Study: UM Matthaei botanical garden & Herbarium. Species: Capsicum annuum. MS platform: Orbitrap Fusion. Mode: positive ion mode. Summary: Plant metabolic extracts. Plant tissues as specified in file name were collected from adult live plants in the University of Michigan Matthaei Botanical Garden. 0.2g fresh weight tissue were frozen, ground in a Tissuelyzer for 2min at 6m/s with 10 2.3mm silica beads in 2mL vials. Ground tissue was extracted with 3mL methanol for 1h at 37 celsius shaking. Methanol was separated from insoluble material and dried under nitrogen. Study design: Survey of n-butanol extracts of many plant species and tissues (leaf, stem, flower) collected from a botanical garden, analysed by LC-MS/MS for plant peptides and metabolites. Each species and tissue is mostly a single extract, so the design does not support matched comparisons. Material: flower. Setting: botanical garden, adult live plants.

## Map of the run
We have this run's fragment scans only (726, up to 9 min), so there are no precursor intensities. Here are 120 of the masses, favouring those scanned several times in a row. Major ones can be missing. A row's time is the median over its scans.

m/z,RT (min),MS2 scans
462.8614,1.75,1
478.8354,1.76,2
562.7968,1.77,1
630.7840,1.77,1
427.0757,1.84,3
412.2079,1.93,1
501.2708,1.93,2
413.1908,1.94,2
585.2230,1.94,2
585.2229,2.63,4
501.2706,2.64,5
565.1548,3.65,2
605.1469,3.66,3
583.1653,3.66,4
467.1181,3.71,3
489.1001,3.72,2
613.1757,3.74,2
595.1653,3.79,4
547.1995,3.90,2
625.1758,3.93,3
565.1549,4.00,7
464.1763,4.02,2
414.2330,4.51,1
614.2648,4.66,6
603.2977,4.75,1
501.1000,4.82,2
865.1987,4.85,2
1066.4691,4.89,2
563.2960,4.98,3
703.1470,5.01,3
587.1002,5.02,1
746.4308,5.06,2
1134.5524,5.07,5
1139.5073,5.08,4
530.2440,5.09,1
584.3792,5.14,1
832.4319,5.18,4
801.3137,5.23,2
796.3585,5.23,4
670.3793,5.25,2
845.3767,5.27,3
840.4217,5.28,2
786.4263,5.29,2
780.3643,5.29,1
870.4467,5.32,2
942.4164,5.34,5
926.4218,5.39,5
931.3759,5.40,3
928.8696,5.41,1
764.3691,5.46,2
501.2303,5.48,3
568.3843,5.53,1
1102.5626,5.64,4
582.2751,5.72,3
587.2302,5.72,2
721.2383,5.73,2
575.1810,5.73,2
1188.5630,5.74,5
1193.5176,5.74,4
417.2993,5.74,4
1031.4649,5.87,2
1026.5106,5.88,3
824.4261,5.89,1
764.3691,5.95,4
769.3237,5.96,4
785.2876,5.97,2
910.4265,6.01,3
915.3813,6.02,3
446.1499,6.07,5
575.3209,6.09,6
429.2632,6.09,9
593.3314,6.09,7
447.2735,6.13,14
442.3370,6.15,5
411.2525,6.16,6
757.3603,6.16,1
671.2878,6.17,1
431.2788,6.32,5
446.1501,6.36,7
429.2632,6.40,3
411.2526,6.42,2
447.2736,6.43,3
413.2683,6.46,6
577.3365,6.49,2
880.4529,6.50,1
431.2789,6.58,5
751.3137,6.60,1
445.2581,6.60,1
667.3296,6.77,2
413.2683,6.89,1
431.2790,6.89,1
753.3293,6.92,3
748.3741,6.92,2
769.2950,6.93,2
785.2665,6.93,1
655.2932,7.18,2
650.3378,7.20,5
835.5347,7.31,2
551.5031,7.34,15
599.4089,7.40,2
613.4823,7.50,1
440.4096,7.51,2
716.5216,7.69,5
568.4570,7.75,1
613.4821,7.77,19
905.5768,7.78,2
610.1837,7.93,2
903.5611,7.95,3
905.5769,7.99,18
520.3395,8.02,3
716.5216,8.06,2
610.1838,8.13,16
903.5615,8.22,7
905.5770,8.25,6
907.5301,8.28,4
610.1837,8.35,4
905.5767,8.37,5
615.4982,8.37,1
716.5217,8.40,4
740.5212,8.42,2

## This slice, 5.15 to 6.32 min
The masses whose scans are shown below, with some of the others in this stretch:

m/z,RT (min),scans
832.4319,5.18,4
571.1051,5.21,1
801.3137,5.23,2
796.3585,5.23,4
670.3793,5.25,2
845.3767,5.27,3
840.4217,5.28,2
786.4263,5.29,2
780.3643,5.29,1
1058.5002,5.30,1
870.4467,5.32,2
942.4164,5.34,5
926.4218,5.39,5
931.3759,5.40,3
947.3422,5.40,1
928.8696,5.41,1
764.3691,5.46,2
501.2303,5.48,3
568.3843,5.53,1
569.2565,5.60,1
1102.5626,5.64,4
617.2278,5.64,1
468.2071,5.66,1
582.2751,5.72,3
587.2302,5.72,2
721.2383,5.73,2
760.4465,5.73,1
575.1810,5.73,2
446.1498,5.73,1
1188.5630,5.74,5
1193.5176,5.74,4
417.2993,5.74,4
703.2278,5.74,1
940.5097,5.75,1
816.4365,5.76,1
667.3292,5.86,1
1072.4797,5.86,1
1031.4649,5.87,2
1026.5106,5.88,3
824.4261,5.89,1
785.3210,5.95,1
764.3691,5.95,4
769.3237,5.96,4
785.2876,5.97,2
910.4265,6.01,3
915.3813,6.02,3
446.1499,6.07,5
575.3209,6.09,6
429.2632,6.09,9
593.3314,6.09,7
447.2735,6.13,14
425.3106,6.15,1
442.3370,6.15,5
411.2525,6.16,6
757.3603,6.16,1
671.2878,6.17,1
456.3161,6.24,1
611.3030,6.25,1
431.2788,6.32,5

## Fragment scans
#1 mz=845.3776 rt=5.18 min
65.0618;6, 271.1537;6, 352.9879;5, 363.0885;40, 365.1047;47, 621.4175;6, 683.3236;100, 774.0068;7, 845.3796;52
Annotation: Likely formula C38H62O19 ([M+Na]+, ion C38H62NaO19+). Class: Prenol lipids.
Assigned peaks:
  845.3796 C38H62NaO19+ (precursor)
  683.3236 C32H52NaO14+ loss of C6H10O5
  365.1047 C12H22NaO11+
  271.1537 C14H23O5+

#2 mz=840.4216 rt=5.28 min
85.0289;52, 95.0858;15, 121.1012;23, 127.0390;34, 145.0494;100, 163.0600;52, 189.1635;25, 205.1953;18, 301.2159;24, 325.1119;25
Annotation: Elutes with scan 1, and together they fit one molecule, C38H62O19, as [M+Na]+ there and [M+NH4]+ here. [M+NH4]+ of C38H62O19; a weak lead is CC1(C(=O)O)CCCC2(C)C3CCC4(OC5OC(CO)C(O)C(OC6OC(CO)C(O)C(O)C6O)C5OC5OC(CO)C(O)C(O)C5O)CC3(CCC12)CC4(C)O or something close to it. Class: Prenol lipids.
Structure candidates for C38H62O19 [M+NH4]+, most likely first:
  CC1(C(=O)O)CCCC2(C)C3CCC4(OC5OC(CO)C(O)C(OC6OC(CO)C(O)C(O)C6O)C5OC5OC(CO)C(O)C(O)C5O)CC3(CCC12)CC4(C)O, p=0.22
  CC1(C(=O)OC2OC(CO)C(O)C(O)C2O)CCCC2(C)C3CCC4(OC5OC(CO)C(O)C(O)C5OC5OC(CO)C(O)C(O)C5O)CC3(CCC12)CC4(C)O, p=0.14
  other, p=0.64
Assigned peaks:
  325.1119 C12H21O10+
  301.2159 C20H29O2+
  205.1953 C15H25+
  189.1635 C14H21+
  163.0600 C6H11O5+
  145.0494 C6H9O4+
  127.0390 C6H7O3+
  121.1012 C9H13+
  95.0858 C7H11+
  85.0289 C4H5O2+

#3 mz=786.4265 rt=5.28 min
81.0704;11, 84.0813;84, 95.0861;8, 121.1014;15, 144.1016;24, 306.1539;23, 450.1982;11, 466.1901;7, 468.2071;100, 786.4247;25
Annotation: Fragments with one fitting formula: 121.1014 C9H13+, 95.0861 C7H11+, 84.0813 C5H10N+, 81.0704 C6H9+.

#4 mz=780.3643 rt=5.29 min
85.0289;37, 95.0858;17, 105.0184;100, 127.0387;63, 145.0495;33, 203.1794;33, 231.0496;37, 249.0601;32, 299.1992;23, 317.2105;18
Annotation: Ion formula probably C35H58NO18+.
Assigned peaks:
  317.2105 C20H29O3+
  249.0601 C9H13O8+
  231.0496 C9H11O7+
  203.1794 C15H23+
  145.0495 C6H9O4+
  127.0387 C6H7O3+
  105.0184 C3H5O4+
  95.0858 C7H11+
  85.0289 C4H5O2+

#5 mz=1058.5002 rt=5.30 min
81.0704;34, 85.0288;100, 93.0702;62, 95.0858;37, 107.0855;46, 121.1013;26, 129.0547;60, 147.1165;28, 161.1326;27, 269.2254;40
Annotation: Likely formula C47H76O25 ([M+NH4]+, ion C47H80NO25+). Class: Prenol lipids.
Assigned peaks:
  269.2254 C20H29+
  161.1326 C12H17+
  147.1165 C11H15+
  129.0547 C6H9O3+
  121.1013 C9H13+
  107.0855 C8H11+
  95.0858 C7H11+
  93.0702 C7H9+
  85.0288 C4H5O2+
  81.0704 C6H9+

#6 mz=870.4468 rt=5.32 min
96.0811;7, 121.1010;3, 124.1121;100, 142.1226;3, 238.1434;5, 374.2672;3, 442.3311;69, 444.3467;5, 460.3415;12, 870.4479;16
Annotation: Ion formula probably C41H69NNaO17+. This ion alone may not settle the call.
Assigned peaks:
  870.4479 C41H69NNaO17+ (precursor)
  238.1434 C13H20NO3+
  124.1121 C8H14N+
  96.0811 C6H10N+

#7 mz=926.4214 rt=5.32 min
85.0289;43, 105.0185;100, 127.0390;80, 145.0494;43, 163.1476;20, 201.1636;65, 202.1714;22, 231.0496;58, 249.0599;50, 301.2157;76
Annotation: Fragments with one fitting formula: 163.1476 C12H19+, 105.0185 C3H5O4+, 85.0289 C4H5O2+.

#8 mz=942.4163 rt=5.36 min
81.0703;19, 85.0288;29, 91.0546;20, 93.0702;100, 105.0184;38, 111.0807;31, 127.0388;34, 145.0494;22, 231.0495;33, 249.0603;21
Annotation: Fragments with one fitting formula: 111.0807 C7H11O+, 105.0184 C3H5O4+, 93.0702 C7H9+, 91.0546 C7H7+, 85.0288 C4H5O2+, 81.0703 C6H9+.

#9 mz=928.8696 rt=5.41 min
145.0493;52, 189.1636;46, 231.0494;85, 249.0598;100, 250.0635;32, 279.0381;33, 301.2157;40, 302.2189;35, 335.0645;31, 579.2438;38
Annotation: No annotation.

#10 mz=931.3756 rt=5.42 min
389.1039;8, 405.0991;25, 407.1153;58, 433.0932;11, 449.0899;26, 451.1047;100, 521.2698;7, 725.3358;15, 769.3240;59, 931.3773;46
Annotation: Ion formula probably C41H64NaO22+.
Assigned peaks:
  931.3773 C41H64NaO22+ (precursor)
  769.3240 C35H54NaO17+ loss of C6H10O5
  449.0899 C15H22NaO14+
  433.0932 C24H17O8+
  407.1153 C14H24NaO12+

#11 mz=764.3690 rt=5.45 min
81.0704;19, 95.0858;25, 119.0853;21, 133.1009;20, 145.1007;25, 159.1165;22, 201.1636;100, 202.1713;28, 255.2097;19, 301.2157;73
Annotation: Likely formula C35H54O17 ([M+NH4]+, ion C35H58NO17+).
Assigned peaks:
  301.2157 C20H29O2+
  255.2097 C19H27+
  202.1713 C15H22+•
  201.1636 C15H21+
  159.1165 C12H15+
  145.1007 C11H13+
  133.1009 C10H13+
  119.0853 C9H11+
  95.0858 C7H11+
  81.0704 C6H9+

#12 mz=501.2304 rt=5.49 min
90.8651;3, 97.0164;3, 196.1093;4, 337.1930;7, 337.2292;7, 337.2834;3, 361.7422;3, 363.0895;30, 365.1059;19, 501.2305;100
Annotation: Ion formula probably C22H38NaO11+.
Assigned peaks:
  501.2305 C22H38NaO11+ (precursor)
  365.1059 C12H22NaO11+ loss of C10H16
  363.0895 C12H20NaO11+ loss of C10H18
  196.1093 C11H16O3+•

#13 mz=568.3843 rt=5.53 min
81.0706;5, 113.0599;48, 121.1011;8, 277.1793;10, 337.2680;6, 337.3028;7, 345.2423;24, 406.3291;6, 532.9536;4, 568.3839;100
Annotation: Fragments with one fitting formula: 121.1011 C9H13+, 113.0599 C6H9O2+, 81.0706 C6H9+.

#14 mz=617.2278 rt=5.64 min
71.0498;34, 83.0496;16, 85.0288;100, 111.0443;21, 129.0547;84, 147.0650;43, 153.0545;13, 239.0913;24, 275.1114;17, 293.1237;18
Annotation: Composition C24H41O18+; not identified further.
Assigned peaks:
  293.1237 C12H21O8+
  275.1114 C12H19O7+
  239.0913 C12H15O5+
  153.0545 C8H9O3+
  147.0650 C6H11O4+
  129.0547 C6H9O3+
  111.0443 C6H7O2+
  85.0288 C4H5O2+
  83.0496 C5H7O+
  71.0498 C4H7O+

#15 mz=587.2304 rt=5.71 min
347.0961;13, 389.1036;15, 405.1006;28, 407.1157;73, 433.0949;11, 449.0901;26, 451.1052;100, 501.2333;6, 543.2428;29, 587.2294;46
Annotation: Likely formula C25H40O14 ([M+Na]+, ion C25H40NaO14+).
Assigned peaks:
  587.2294 C25H40NaO14+ (precursor)
  543.2428 C24H40NaO12+ loss of CO2
  451.1052 C15H24NaO14+ loss of C10H16
  449.0901 C15H22NaO14+ loss of C10H18
  433.0949 C15H22NaO13+ loss of C10H18O
  407.1157 C14H24NaO12+ loss of C11H16O2
  405.1006 C14H22NaO12+ loss of C11H18O2

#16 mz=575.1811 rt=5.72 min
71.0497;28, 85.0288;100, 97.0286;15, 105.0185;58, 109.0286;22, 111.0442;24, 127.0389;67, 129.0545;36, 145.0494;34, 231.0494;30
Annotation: Likely formula C21H34O18 ([M+H]+, ion C21H35O18+). Class: Organooxygen compounds.
Assigned peaks:
  231.0494 C9H11O7+
  145.0494 C6H9O4+
  129.0545 C6H9O3+
  127.0389 C6H7O3+
  111.0442 C6H7O2+
  109.0286 C6H5O2+
  105.0185 C3H5O4+
  97.0286 C5H5O2+
  85.0288 C4H5O2+
  71.0497 C4H7O+

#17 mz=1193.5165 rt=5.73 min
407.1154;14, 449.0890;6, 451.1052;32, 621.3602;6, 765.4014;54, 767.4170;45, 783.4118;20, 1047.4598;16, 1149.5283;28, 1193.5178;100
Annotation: Likely formula C53H86O28 ([M+Na]+, ion C53H86NaO28+). Class: Prenol lipids. This ion alone may not settle the call.
Assigned peaks:
  1193.5178 C53H86NaO28+ (precursor)
  1149.5283 C52H86NaO26+ loss of CO2
  1047.4598 C47H76NaO24+ loss of C6H10O4
  783.4118 C38H64NaO15+
  767.4170 C38H64NaO14+
  765.4014 C38H62NaO14+
  407.1154 C14H24NaO12+

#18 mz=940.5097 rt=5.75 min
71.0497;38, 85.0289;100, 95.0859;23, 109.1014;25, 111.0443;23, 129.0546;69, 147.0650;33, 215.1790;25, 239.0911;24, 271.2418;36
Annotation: [M+NH4]+ of C44H74O20: Hexsose-deoxyHexose + Hexsose-deoxyHexose + C20H32, C=CC(C)(CCC=C(C)CCC=C(C)CCC=C(C)COC1OC(COC2OC(C)C(O)C(O)C2O)C(O)C(O)C1O)OC1OC(CO)C(OC2OC(C)C(O)C(O)C2O)C(O)C1O, or an isomer much like it. Class: Prenol lipids.
Assigned peaks:
  271.2418 C20H31+
  239.0911 C12H15O5+
  215.1790 C16H23+
  147.0650 C6H11O4+
  129.0546 C6H9O3+
  111.0443 C6H7O2+
  109.1014 C8H13+
  95.0859 C7H11+
  85.0289 C4H5O2+
  71.0497 C4H7O+

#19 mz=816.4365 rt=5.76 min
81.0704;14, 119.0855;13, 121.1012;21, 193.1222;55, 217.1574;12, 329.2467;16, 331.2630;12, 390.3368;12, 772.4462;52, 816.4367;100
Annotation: Ion formula probably C40H66NO16+. This scan alone may not settle the call.
Assigned peaks:
  816.4367 C40H66NO16+ (precursor)
  772.4462 C39H66NO14+ loss of CO2
  390.3368 C25H44NO2+
  331.2630 C22H35O2+
  329.2467 C22H33O2+
  193.1222 C12H17O2+
  121.1012 C9H13+
  119.0855 C9H11+
  81.0704 C6H9+

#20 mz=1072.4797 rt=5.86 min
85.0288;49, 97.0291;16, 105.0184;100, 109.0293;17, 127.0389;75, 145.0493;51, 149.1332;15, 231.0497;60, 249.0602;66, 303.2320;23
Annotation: Fragments with one fitting formula: 149.1332 C11H17+, 109.0293 C6H5O2+, 105.0184 C3H5O4+, 97.0291 C5H5O2+, 85.0288 C4H5O2+.

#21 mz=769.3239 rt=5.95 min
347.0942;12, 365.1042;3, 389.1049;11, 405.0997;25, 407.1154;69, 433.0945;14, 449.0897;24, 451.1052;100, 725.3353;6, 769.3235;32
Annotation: Likely formula C35H54O17 ([M+Na]+, ion C35H54NaO17+).
Assigned peaks:
  769.3235 C35H54NaO17+ (precursor)
  725.3353 C34H54NaO15+ loss of CO2
  451.1052 C15H24NaO14+
  449.0897 C15H22NaO14+
  433.0945 C15H22NaO13+
  407.1154 C14H24NaO12+
  405.0997 C14H22NaO12+
  389.1049 C14H22NaO11+
  347.0942 C12H20NaO10+

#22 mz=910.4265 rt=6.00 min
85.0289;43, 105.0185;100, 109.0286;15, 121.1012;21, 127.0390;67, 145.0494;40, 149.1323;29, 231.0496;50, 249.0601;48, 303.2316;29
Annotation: Ion formula probably C41H68NO21+.
Assigned peaks:
  303.2316 C20H31O2+
  249.0601 C9H13O8+
  231.0496 C9H11O7+
  149.1323 C11H17+
  145.0494 C6H9O4+
  127.0390 C6H7O3+
  121.1012 C9H13+
  109.0286 C6H5O2+
  105.0185 C3H5O4+
  85.0289 C4H5O2+

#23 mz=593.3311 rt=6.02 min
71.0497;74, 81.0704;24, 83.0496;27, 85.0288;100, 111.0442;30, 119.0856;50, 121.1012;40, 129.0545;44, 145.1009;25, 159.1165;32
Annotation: Ion formula probably C32H49O10+.
Assigned peaks:
  159.1165 C12H15+
  145.1009 C11H13+
  129.0545 C6H9O3+
  121.1012 C9H13+
  119.0856 C9H11+
  111.0442 C6H7O2+
  85.0288 C4H5O2+
  83.0496 C5H7O+
  81.0704 C6H9+
  71.0497 C4H7O+

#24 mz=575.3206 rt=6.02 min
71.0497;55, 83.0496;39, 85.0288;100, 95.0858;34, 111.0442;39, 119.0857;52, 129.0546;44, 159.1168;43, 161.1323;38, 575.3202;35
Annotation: Ion formula probably C32H47O9+.
Assigned peaks:
  575.3202 C32H47O9+ (precursor)
  161.1323 C12H17+
  159.1168 C12H15+
  129.0546 C6H9O3+
  119.0857 C9H11+
  111.0442 C6H7O2+
  95.0858 C7H11+
  85.0288 C4H5O2+
  83.0496 C5H7O+
  71.0497 C4H7O+

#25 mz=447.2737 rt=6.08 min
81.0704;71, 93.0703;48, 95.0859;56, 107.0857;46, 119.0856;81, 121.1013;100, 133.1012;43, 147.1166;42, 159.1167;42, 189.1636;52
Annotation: Composition C26H39O6+; not identified further. Class: Prenol lipids.
Assigned peaks:
  189.1636 C14H21+
  159.1167 C12H15+
  147.1166 C11H15+
  133.1012 C10H13+
  121.1013 C9H13+
  119.0856 C9H11+
  107.0857 C8H11+
  95.0859 C7H11+
  93.0703 C7H9+
  81.0704 C6H9+

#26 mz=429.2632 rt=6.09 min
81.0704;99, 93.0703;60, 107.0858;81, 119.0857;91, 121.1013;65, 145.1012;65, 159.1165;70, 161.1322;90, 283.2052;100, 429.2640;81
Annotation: Composition C26H37O5+; not identified further.
Assigned peaks:
  429.2640 C26H37O5+ (precursor)
  283.2052 C20H27O+ loss of C6H10O4
  161.1322 C12H17+
  159.1165 C12H15+
  145.1012 C11H13+
  121.1013 C9H13+
  119.0857 C9H11+
  107.0858 C8H11+
  93.0703 C7H9+
  81.0704 C6H9+

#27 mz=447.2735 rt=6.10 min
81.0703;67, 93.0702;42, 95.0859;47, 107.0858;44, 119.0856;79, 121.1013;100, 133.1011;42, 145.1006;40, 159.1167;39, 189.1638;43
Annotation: Composition C26H39O6+; not identified further. Class: Prenol lipids.
Assigned peaks:
  189.1638 C14H21+
  159.1167 C12H15+
  145.1006 C11H13+
  133.1011 C10H13+
  121.1013 C9H13+
  119.0856 C9H11+
  107.0858 C8H11+
  95.0859 C7H11+
  93.0702 C7H9+
  81.0703 C6H9+

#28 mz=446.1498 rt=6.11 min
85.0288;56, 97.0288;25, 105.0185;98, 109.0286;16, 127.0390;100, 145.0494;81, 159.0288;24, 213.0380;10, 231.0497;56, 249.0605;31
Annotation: Likely formula C15H24O14 ([M+NH4]+, ion C15H28NO14+). Class: Organooxygen compounds.
Assigned peaks:
  249.0605 C9H13O8+ loss of C6H15NO6
  231.0497 C9H11O7+
  159.0288 C6H7O5+
  145.0494 C6H9O4+
  127.0390 C6H7O3+
  109.0286 C6H5O2+
  105.0185 C3H5O4+
  97.0288 C5H5O2+
  85.0288 C4H5O2+

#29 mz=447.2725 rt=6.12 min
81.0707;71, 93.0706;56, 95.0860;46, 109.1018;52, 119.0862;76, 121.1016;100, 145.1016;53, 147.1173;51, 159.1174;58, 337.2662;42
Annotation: Composition C26H39O6+; not identified further. Class: Prenol lipids.
Assigned peaks:
  159.1174 C12H15+
  147.1173 C11H15+
  145.1016 C11H13+
  121.1016 C9H13+
  119.0862 C9H11+
  109.1018 C8H13+
  95.0860 C7H11+
  93.0706 C7H9+
  81.0707 C6H9+

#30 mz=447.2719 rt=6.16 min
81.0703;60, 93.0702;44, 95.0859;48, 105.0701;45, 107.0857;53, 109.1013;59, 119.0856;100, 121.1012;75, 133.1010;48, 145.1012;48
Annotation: Composition C26H39O6+; not identified further. Class: Prenol lipids.
Assigned peaks:
  145.1012 C11H13+
  133.1010 C10H13+
  121.1012 C9H13+
  119.0856 C9H11+
  109.1013 C8H13+
  107.0857 C8H11+
  105.0701 C8H9+
  95.0859 C7H11+
  93.0702 C7H9+
  81.0703 C6H9+

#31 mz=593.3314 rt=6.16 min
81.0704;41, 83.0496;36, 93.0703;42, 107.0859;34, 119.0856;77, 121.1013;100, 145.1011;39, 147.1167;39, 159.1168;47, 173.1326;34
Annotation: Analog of Monoglucuronylglycyrrhetinic acid (CC1(C(=O)O)CCC2(C)CCC3(C)C(=CC(=O)C4C5(C)CCC(OC6OC(C(=O)O)C(O)C(O)C6O)C(C)(C)C5CCC43C)C2C1); mass difference -54.0470, -C4H6. That gives C32H48O10 ([M+H]+). Treat the relationship as a lead only.
Assigned peaks:
  173.1326 C13H17+
  159.1168 C12H15+
  147.1167 C11H15+
  145.1011 C11H13+
  121.1013 C9H13+
  119.0856 C9H11+
  107.0859 C8H11+
  93.0703 C7H9+
  81.0704 C6H9+

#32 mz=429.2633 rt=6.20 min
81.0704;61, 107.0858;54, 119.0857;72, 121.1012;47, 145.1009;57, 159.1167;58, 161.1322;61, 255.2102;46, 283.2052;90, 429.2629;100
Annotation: Composition C26H37O5+; not identified further.
Assigned peaks:
  429.2629 C26H37O5+ (precursor)
  283.2052 C20H27O+ loss of C6H10O4
  255.2102 C19H27+ loss of C7H10O5
  161.1322 C12H17+
  159.1167 C12H15+
  145.1009 C11H13+
  121.1012 C9H13+
  119.0857 C9H11+
  107.0858 C8H11+
  81.0704 C6H9+

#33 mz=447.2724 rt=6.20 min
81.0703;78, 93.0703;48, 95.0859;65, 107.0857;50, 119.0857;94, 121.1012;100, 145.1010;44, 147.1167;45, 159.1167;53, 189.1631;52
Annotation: Composition C26H39O6+; not identified further. Class: Prenol lipids.
Assigned peaks:
  189.1631 C14H21+
  159.1167 C12H15+
  147.1167 C11H15+
  145.1010 C11H13+
  121.1012 C9H13+
  119.0857 C9H11+
  107.0857 C8H11+
  95.0859 C7H11+
  93.0703 C7H9+
  81.0703 C6H9+

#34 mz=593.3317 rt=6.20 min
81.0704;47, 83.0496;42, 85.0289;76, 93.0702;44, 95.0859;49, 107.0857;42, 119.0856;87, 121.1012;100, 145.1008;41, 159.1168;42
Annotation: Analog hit: Monoglucuronylglycyrrhetinic acid | CC1(C(=O)O)CCC2(C)CCC3(C)C(=CC(=O)C4C5(C)CCC(OC6OC(C(=O)O)C(O)C(O)C6O)C(C)(C)C5CCC43C)C2C1 | [M+H]+ | delta -54.0470 | -C4H6. So [M+H]+ of C32H48O10. Treat the relationship as a lead only.
Assigned peaks:
  159.1168 C12H15+
  145.1008 C11H13+
  121.1012 C9H13+
  119.0856 C9H11+
  107.0857 C8H11+
  95.0859 C7H11+
  93.0702 C7H9+
  85.0289 C4H5O2+
  81.0704 C6H9+

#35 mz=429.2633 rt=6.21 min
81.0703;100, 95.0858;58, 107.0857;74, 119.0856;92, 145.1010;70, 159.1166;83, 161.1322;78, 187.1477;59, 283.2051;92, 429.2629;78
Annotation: Composition C26H37O5+; not identified further.
Assigned peaks:
  429.2629 C26H37O5+ (precursor)
  283.2051 C20H27O+ loss of C6H10O4
  187.1477 C14H19+
  161.1322 C12H17+
  159.1166 C12H15+
  145.1010 C11H13+
  119.0856 C9H11+
  107.0857 C8H11+
  95.0858 C7H11+
  81.0703 C6H9+

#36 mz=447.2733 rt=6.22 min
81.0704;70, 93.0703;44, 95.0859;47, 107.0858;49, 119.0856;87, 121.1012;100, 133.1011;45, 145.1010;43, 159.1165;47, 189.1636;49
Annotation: Composition C26H39O6+; not identified further. Class: Prenol lipids.
Assigned peaks:
  189.1636 C14H21+
  159.1165 C12H15+
  145.1010 C11H13+
  133.1011 C10H13+
  121.1012 C9H13+
  119.0856 C9H11+
  107.0858 C8H11+
  95.0859 C7H11+
  93.0703 C7H9+
  81.0704 C6H9+

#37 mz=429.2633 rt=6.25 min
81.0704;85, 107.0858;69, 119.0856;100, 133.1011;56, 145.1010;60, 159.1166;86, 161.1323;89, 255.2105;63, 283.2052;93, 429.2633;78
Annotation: Composition C26H37O5+; not identified further.
Assigned peaks:
  429.2633 C26H37O5+ (precursor)
  283.2052 C20H27O+ loss of C6H10O4
  255.2105 C19H27+ loss of C7H10O5
  161.1323 C12H17+
  159.1166 C12H15+
  145.1010 C11H13+
  133.1011 C10H13+
  119.0856 C9H11+
  107.0858 C8H11+
  81.0704 C6H9+

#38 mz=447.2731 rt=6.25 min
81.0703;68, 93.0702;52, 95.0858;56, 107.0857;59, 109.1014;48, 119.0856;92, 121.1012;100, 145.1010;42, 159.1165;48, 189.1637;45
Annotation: Composition C26H39O6+; not identified further. Class: Prenol lipids.
Assigned peaks:
  189.1637 C14H21+
  159.1165 C12H15+
  145.1010 C11H13+
  121.1012 C9H13+
  119.0856 C9H11+
  109.1014 C8H13+
  107.0857 C8H11+
  95.0858 C7H11+
  93.0702 C7H9+
  81.0703 C6H9+

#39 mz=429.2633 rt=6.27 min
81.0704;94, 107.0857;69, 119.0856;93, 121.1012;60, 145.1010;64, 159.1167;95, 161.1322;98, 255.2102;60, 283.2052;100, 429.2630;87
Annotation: Composition C26H37O5+; not identified further.
Assigned peaks:
  429.2630 C26H37O5+ (precursor)
  283.2052 C20H27O+ loss of C6H10O4
  255.2102 C19H27+ loss of C7H10O5
  161.1322 C12H17+
  159.1167 C12H15+
  145.1010 C11H13+
  121.1012 C9H13+
  119.0856 C9H11+
  107.0857 C8H11+
  81.0704 C6H9+

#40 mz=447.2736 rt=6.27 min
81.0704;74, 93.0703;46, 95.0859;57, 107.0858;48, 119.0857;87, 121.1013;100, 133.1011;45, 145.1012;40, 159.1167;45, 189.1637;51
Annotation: Composition C26H39O6+; not identified further. Class: Prenol lipids.
Assigned peaks:
  189.1637 C14H21+
  159.1167 C12H15+
  145.1012 C11H13+
  133.1011 C10H13+
  121.1013 C9H13+
  119.0857 C9H11+
  107.0858 C8H11+
  95.0859 C7H11+
  93.0703 C7H9+
  81.0704 C6H9+

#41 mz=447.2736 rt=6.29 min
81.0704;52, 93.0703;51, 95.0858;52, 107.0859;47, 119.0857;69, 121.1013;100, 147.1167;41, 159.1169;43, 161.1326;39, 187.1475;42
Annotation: Composition C26H39O6+; not identified further. Class: Prenol lipids.
Assigned peaks:
  187.1475 C14H19+
  161.1326 C12H17+
  159.1169 C12H15+
  147.1167 C11H15+
  121.1013 C9H13+
  119.0857 C9H11+
  107.0859 C8H11+
  95.0858 C7H11+
  93.0703 C7H9+
  81.0704 C6H9+

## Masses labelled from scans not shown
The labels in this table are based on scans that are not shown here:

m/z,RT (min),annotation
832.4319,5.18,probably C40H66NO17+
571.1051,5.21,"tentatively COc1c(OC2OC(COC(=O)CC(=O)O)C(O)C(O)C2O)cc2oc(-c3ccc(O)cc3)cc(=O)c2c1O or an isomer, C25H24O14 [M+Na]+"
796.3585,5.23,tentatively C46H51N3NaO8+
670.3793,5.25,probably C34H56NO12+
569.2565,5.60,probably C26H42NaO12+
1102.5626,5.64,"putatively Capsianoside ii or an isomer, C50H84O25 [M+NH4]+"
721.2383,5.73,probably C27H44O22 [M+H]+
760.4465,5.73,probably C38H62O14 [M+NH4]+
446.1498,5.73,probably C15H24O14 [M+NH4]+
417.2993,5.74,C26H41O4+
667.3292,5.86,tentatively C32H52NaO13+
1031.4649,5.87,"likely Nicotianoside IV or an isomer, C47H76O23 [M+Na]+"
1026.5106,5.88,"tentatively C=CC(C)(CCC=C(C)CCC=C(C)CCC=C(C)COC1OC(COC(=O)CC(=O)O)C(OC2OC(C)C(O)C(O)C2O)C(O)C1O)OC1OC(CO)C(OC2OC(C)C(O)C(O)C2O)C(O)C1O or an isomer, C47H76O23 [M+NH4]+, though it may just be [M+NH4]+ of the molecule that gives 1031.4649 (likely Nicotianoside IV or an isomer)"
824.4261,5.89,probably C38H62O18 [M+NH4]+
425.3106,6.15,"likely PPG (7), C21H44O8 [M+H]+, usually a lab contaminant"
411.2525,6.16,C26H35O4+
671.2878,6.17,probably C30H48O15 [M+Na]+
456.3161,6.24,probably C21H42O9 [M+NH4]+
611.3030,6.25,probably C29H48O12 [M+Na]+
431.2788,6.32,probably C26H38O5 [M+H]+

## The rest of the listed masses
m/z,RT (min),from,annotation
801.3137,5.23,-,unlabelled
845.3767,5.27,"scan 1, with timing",probably [M+Na]+ of the molecule that gives 840.4217 (C38H62O19)
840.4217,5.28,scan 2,"tentatively CC1(C(=O)O)CCCC2(C)C3CCC4(OC5OC(CO)C(O)C(OC6OC(CO)C(O)C(O)C6O)C5OC5OC(CO)C(O)C(O)C5O)CC3(CCC12)CC4(C)O or an isomer, C38H62O19 [M+NH4]+"
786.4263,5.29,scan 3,unlabelled
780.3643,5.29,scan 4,tentatively C35H58NO18+
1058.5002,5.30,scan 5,probably C47H76O25 [M+NH4]+
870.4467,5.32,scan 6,tentatively C41H69NNaO17+
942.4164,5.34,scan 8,unlabelled
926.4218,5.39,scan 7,unlabelled
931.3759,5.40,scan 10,tentatively C41H64NaO22+
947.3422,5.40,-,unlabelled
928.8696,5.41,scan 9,unlabelled
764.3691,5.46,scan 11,probably C35H54O17 [M+NH4]+
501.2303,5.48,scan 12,tentatively C22H38NaO11+
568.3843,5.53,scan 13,unlabelled
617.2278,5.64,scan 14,C24H41O18+
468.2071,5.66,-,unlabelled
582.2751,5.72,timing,probably [M+NH4]+ of the molecule that gives 587.2302 (C25H40O14)
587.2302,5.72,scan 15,probably C25H40O14 [M+Na]+
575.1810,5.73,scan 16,probably C21H34O18 [M+H]+
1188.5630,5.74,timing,probably [M+NH4]+ of the molecule that gives 1193.5176 (C53H86O28)
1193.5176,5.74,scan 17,probably C53H86O28 [M+Na]+
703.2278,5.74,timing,probably [M+H-H2O]+ of the molecule that gives 721.2383 (C27H44O22)
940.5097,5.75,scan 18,"Hexsose-deoxyHexose + Hexsose-deoxyHexose + C20H32 or an isomer, C44H74O20 [M+NH4]+"
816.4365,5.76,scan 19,tentatively C40H66NO16+
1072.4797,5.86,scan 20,unlabelled
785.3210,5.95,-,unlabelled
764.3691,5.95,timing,probably [M+NH4]+ of the molecule that gives 769.3237 (C35H54O17)
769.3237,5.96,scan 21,probably C35H54O17 [M+Na]+
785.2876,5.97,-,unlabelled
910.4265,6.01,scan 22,tentatively C41H68NO21+
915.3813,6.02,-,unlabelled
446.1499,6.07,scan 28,probably C15H24O14 [M+NH4]+
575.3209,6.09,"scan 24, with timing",probably [M+H-H2O]+ of the molecule that gives 593.3314 (C32H48O10)
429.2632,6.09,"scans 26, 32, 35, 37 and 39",C26H37O5+
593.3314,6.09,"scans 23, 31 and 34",probably C32H48O10 [M+H]+
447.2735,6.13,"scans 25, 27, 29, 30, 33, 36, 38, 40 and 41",C26H39O6+
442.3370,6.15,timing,"probably [M+NH4]+ of the molecule that gives 425.3106 (likely PPG (7)), usually a lab contaminant"
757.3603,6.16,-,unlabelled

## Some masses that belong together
- At 5.28 min, 2 masses probably come from one molecule, tentatively CC1(C(=O)O)CCCC2(C)C3CCC4(OC5OC(CO)C(O)C(OC6OC(CO)C(O)C(O)C6O)C5OC5OC(CO)C(O)C(O)C5O)CC3(CCC12)CC4(C)O or an isomer (C38H62O19): 840.4217 [M+NH4]+ and 845.3767 [M+Na]+.
- At 5.72 min, 2 masses probably come from one molecule, C25H40O14: 587.2302 [M+Na]+ and 582.2751 [M+NH4]+.
- At 5.73 min, 2 masses probably come from one molecule, C27H44O22: 721.2383 [M+H]+ and 703.2278 [M+H-H2O]+.
- At 5.74 min, 2 masses probably come from one molecule, C53H86O28: 1193.5176 [M+Na]+ and 1188.5630 [M+NH4]+.
- At 5.96 min, 2 masses probably come from one molecule, C35H54O17: 769.3237 [M+Na]+ and 764.3691 [M+NH4]+.
- At 6.09 min, 2 masses probably come from one molecule, C32H48O10: 593.3314 [M+H]+ and 575.3209 [M+H-H2O]+.
- At 6.15 min, 2 masses probably come from one molecule, likely PPG (7) (C21H44O8), usually a lab contaminant: 425.3106 [M+H]+ and 442.3370 [M+NH4]+.